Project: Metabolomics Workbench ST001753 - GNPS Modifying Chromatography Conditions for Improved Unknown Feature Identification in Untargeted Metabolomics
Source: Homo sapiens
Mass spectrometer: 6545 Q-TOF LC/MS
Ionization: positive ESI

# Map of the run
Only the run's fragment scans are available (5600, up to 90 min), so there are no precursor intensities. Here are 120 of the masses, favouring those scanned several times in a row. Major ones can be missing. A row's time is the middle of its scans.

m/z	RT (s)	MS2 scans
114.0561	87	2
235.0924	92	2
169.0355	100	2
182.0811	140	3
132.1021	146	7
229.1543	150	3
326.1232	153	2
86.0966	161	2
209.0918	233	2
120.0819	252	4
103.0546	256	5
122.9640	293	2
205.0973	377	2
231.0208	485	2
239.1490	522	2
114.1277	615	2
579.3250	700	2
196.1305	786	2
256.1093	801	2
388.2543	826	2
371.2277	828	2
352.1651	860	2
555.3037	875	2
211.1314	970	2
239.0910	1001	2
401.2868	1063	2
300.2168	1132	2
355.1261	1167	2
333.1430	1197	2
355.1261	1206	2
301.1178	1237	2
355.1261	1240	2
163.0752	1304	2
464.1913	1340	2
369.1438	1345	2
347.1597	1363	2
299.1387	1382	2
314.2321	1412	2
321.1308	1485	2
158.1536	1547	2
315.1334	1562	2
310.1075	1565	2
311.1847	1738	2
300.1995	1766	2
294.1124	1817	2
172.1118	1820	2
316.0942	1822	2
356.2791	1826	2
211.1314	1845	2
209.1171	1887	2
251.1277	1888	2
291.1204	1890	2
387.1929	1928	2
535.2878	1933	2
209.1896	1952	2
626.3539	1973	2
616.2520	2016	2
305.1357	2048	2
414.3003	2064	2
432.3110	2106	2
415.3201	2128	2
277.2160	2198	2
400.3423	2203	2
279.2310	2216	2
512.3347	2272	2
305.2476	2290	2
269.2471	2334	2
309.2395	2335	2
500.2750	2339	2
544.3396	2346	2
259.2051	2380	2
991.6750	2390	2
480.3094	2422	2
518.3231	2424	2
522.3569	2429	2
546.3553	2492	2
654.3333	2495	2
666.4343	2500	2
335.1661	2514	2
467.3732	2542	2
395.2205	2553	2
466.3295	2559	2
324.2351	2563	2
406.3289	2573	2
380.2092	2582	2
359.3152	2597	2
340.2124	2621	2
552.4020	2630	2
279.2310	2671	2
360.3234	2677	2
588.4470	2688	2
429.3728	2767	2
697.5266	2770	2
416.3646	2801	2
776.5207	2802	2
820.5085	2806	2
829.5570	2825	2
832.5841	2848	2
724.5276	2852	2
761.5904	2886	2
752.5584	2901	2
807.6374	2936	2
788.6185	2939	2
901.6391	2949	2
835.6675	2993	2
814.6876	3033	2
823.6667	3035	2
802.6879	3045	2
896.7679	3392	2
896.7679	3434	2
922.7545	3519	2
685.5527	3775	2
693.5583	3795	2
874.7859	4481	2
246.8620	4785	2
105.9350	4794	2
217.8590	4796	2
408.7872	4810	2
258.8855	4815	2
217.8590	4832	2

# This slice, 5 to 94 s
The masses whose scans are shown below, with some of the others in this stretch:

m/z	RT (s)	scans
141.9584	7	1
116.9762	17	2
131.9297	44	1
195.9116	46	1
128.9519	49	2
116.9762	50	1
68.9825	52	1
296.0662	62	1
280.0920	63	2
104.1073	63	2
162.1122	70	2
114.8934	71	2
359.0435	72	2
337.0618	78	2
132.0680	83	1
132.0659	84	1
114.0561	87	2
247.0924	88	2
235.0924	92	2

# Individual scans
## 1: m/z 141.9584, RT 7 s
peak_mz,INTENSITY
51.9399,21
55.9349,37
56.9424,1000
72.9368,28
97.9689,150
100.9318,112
Likely inorganic or metal-containing ion. (p = 0.80)

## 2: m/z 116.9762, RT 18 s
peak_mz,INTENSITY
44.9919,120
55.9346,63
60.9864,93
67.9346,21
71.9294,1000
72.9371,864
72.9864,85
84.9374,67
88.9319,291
Likely inorganic or metal-containing ion. (p = 0.80)

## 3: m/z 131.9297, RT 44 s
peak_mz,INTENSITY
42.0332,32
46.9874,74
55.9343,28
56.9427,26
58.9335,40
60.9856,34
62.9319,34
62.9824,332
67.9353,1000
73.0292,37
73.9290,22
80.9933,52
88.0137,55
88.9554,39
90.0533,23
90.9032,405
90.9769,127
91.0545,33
Likely inorganic or metal-containing ion. (p = 0.80)

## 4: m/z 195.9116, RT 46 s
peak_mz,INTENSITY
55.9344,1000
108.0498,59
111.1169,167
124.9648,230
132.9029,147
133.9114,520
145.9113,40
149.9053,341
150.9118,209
Likely inorganic or metal-containing ion. (p = 0.80)

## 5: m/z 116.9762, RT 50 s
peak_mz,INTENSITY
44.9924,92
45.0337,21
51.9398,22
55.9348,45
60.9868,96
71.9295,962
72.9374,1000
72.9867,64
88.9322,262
Likely inorganic or metal-containing ion. (p = 0.80)

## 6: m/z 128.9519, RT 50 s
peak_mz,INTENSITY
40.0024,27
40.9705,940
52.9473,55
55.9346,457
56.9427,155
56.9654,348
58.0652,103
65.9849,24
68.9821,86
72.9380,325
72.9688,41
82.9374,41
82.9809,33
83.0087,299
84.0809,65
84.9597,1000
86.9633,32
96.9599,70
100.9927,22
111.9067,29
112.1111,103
Likely inorganic or metal-containing ion. A better scan would help confirm this. (p = 0.78)

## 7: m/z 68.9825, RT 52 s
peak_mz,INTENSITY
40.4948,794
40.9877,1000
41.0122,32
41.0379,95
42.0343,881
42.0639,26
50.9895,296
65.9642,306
Likely inorganic or metal-containing ion. A better scan would help confirm this. (p = 0.78)

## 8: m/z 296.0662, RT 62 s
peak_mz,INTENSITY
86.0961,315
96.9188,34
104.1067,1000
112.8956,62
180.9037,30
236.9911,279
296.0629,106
Likely Glycero-3-phosphocholine, C[N+](C)(C)CCOP(=O)([O-])OCC(O)CO (C8H20NO6P, [M+K]+). (p = 0.78).
Peak formulas, by exact mass:
- 86.0961 = C5H12N+
- 104.1067 = C5H14NO+ choline
- 236.9911 = C5H11KO6P+ (piece *CCOP(=O)([O-])OCC(O)CO)
- 296.0629 = C8H20KNO6P+ precursor
Ranked candidates for C8H20NO6P [M+K]+:
- Glycero-3-phosphocholine, C[N+](C)(C)CCOP(=O)([O-])OCC(O)CO 0.78
- other 0.22

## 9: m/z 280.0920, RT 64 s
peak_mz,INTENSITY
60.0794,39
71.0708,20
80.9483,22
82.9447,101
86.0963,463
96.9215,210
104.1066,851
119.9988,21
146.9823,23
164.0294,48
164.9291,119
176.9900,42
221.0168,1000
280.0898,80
Elutes with scan 8, and the two masses fit one molecule, C8H20NO6P, as [M+K]+ there and [M+Na]+ here. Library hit: Glycero-3-phosphocholine; C8H20NO6P; [M+Na]+; C[N+](C)(C)CCOP(=O)([O-])OCC(O)CO.
Peak formulas, by exact mass:
- 86.0963 = C5H12N+
- 104.1066 = C5H14NO+ choline
- 146.9823 = C2H5NaO4P+
- 221.0168 = C5H11NaO6P+ (piece *CCOP(=O)([O-])OCC(O)CO)
- 280.0898 = C8H20NNaO6P+ precursor

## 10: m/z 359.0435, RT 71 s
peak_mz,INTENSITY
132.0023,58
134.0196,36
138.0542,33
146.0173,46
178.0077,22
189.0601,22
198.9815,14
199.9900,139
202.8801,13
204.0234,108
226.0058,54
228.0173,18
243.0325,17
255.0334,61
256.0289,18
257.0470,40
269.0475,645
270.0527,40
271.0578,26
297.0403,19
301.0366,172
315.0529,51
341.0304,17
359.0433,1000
Tentative formulas, best first: C15H11N4O5S+, score 0.26.

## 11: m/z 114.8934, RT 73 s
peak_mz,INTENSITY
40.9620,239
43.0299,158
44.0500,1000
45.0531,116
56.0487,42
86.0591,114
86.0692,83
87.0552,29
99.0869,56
No annotation.

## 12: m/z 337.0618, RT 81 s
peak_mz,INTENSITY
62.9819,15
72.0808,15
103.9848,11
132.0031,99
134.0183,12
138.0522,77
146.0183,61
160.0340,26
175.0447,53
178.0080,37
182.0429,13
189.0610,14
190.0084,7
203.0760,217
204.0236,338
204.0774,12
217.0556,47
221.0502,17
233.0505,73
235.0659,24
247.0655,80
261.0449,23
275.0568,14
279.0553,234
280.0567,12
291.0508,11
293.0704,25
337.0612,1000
Tentative formulas, best first: C9H13N4O10+, score 0.09.

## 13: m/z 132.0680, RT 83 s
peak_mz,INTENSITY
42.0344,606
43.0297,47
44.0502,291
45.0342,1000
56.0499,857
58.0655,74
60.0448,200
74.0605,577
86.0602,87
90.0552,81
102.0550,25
Ion C5H10NO3+, likely [M+H]+ of C5H9NO3; structure open. (p = 0.88).
Peak formulas, by exact mass:
- 42.0344 = C2H4N+ (C3H6O3 lost)
- 44.0502 = C2H6N+ (C3H4O3 lost)
- 45.0342 = C2H5O+ (C3H5NO2 lost)
- 56.0499 = C3H6N+ (C2H4O3 lost)
- 58.0655 = C3H8N+ (C2H2O3 lost)
- 60.0448 = C2H6NO+ (C3H4O2 lost)
- 74.0605 = C3H8NO+ (C2H2O2 lost)
- 86.0602 = C4H8NO+ (CH2O2 lost)
- 90.0552 = C3H8NO2+ (C2H2O lost)

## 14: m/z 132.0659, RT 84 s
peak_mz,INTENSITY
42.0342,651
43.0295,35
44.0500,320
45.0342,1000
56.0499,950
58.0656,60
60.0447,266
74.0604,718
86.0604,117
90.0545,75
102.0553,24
Ion formula probably C5H10NO3+. A better scan would help confirm this. (p = 0.86).
Peak formulas, by exact mass:
- 42.0342 = C2H4N+ (C3H6O3 lost)
- 44.0500 = C2H6N+ (C3H4O3 lost)
- 45.0342 = C2H5O+ (C3H5NO2 lost)
- 56.0499 = C3H6N+ (C2H4O3 lost)
- 58.0656 = C3H8N+ (C2H2O3 lost)
- 60.0447 = C2H6NO+ (C3H4O2 lost)
- 74.0604 = C3H8NO+ (C2H2O2 lost)
- 86.0604 = C4H8NO+ (CH2O2 lost)
- 90.0545 = C3H8NO2+ (C2H2O lost)

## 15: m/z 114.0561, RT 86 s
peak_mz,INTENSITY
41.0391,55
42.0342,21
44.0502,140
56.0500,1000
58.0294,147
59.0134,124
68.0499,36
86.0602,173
Ion C5H8NO2+, likely [M+H]+ of C5H7NO2; structure open. (p = 0.87).
Peak formulas, by exact mass:
- 41.0391 = C3H5+ (C2H3NO2 lost)
- 44.0502 = C2H6N+ (C3H2O2 lost)
- 56.0500 = C3H6N+ (C2H2O2 lost)
- 58.0294 = C2H4NO+ (C3H4O lost)
- 59.0134 = C2H3O2+ (C3H5N lost)
- 86.0602 = C4H8NO+ (CO lost)
Ranked candidates for C5H7NO2 [M+H]+:
- N-Methylsuccinimide, CN1C(=O)CCC1=O 0.21
- 2-ethylidene-1,3-oxazolidin-4-one, CC=C1NC(=O)CO1 0.03
- other 0.76

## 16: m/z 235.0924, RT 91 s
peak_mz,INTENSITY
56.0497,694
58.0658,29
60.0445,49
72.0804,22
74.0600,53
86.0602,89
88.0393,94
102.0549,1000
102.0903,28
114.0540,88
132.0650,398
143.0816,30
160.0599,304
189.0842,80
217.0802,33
[M+H]+ of C8H14N2O6; a weak lead is Ethylenediaminetriacetic acid, O=C(O)CNCCN(CC(=O)O)CC(=O)O or something close to it. (p = 0.51).
Peak formulas, by exact mass:
- 56.0497 = C3H6N+
- 60.0445 = C2H6NO+
- 74.0600 = C3H8NO+
- 86.0602 = C4H8NO+
- 88.0393 = C3H6NO2+
- 102.0549 = C4H8NO2+
- 114.0540 = C5H8NO2+
- 132.0650 = C5H10NO3+
- 160.0599 = C6H10NO4+ (C2H5NO2 lost)
Ranked candidates for C8H14N2O6 [M+H]+:
- Ethylenediaminetriacetic acid, O=C(O)CNCCN(CC(=O)O)CC(=O)O 0.41
- other 0.59

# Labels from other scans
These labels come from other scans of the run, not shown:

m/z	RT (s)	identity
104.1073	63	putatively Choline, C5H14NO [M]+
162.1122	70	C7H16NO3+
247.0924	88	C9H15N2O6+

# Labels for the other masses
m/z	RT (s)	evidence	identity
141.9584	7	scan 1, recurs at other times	probably an inorganic or metal-containing ion (perhaps background, or a peak's tail)
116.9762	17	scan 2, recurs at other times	probably an inorganic or metal-containing ion (perhaps background, or a peak's tail)
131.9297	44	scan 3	probably an inorganic or metal-containing ion
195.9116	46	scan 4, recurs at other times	probably an inorganic or metal-containing ion (perhaps background, or a peak's tail)
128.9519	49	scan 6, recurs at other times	probably an inorganic or metal-containing ion (perhaps background, or a peak's tail)
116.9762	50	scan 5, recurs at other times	probably an inorganic or metal-containing ion (perhaps background, or a peak's tail)
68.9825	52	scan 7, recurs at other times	probably an inorganic or metal-containing ion (perhaps background, or a peak's tail)
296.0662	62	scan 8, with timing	probably [M+K]+ of the molecule that gives 280.0920 (putatively Glycero-3-phosphocholine)
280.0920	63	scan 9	putatively Glycero-3-phosphocholine, C8H20NO6P [M+Na]+
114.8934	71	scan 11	unknown
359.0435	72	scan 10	unknown
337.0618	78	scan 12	unknown
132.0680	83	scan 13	probably C5H9NO3 [M+H]+
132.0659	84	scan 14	tentatively C5H10NO3+
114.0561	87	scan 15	probably C5H7NO2 [M+H]+
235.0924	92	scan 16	tentatively Ethylenediaminetriacetic acid or an isomer, C8H14N2O6 [M+H]+

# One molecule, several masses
- At 63 s, 2 masses probably come from one molecule, putatively Glycero-3-phosphocholine (C8H20NO6P): 280.0920 [M+Na]+ and 296.0662 [M+K]+.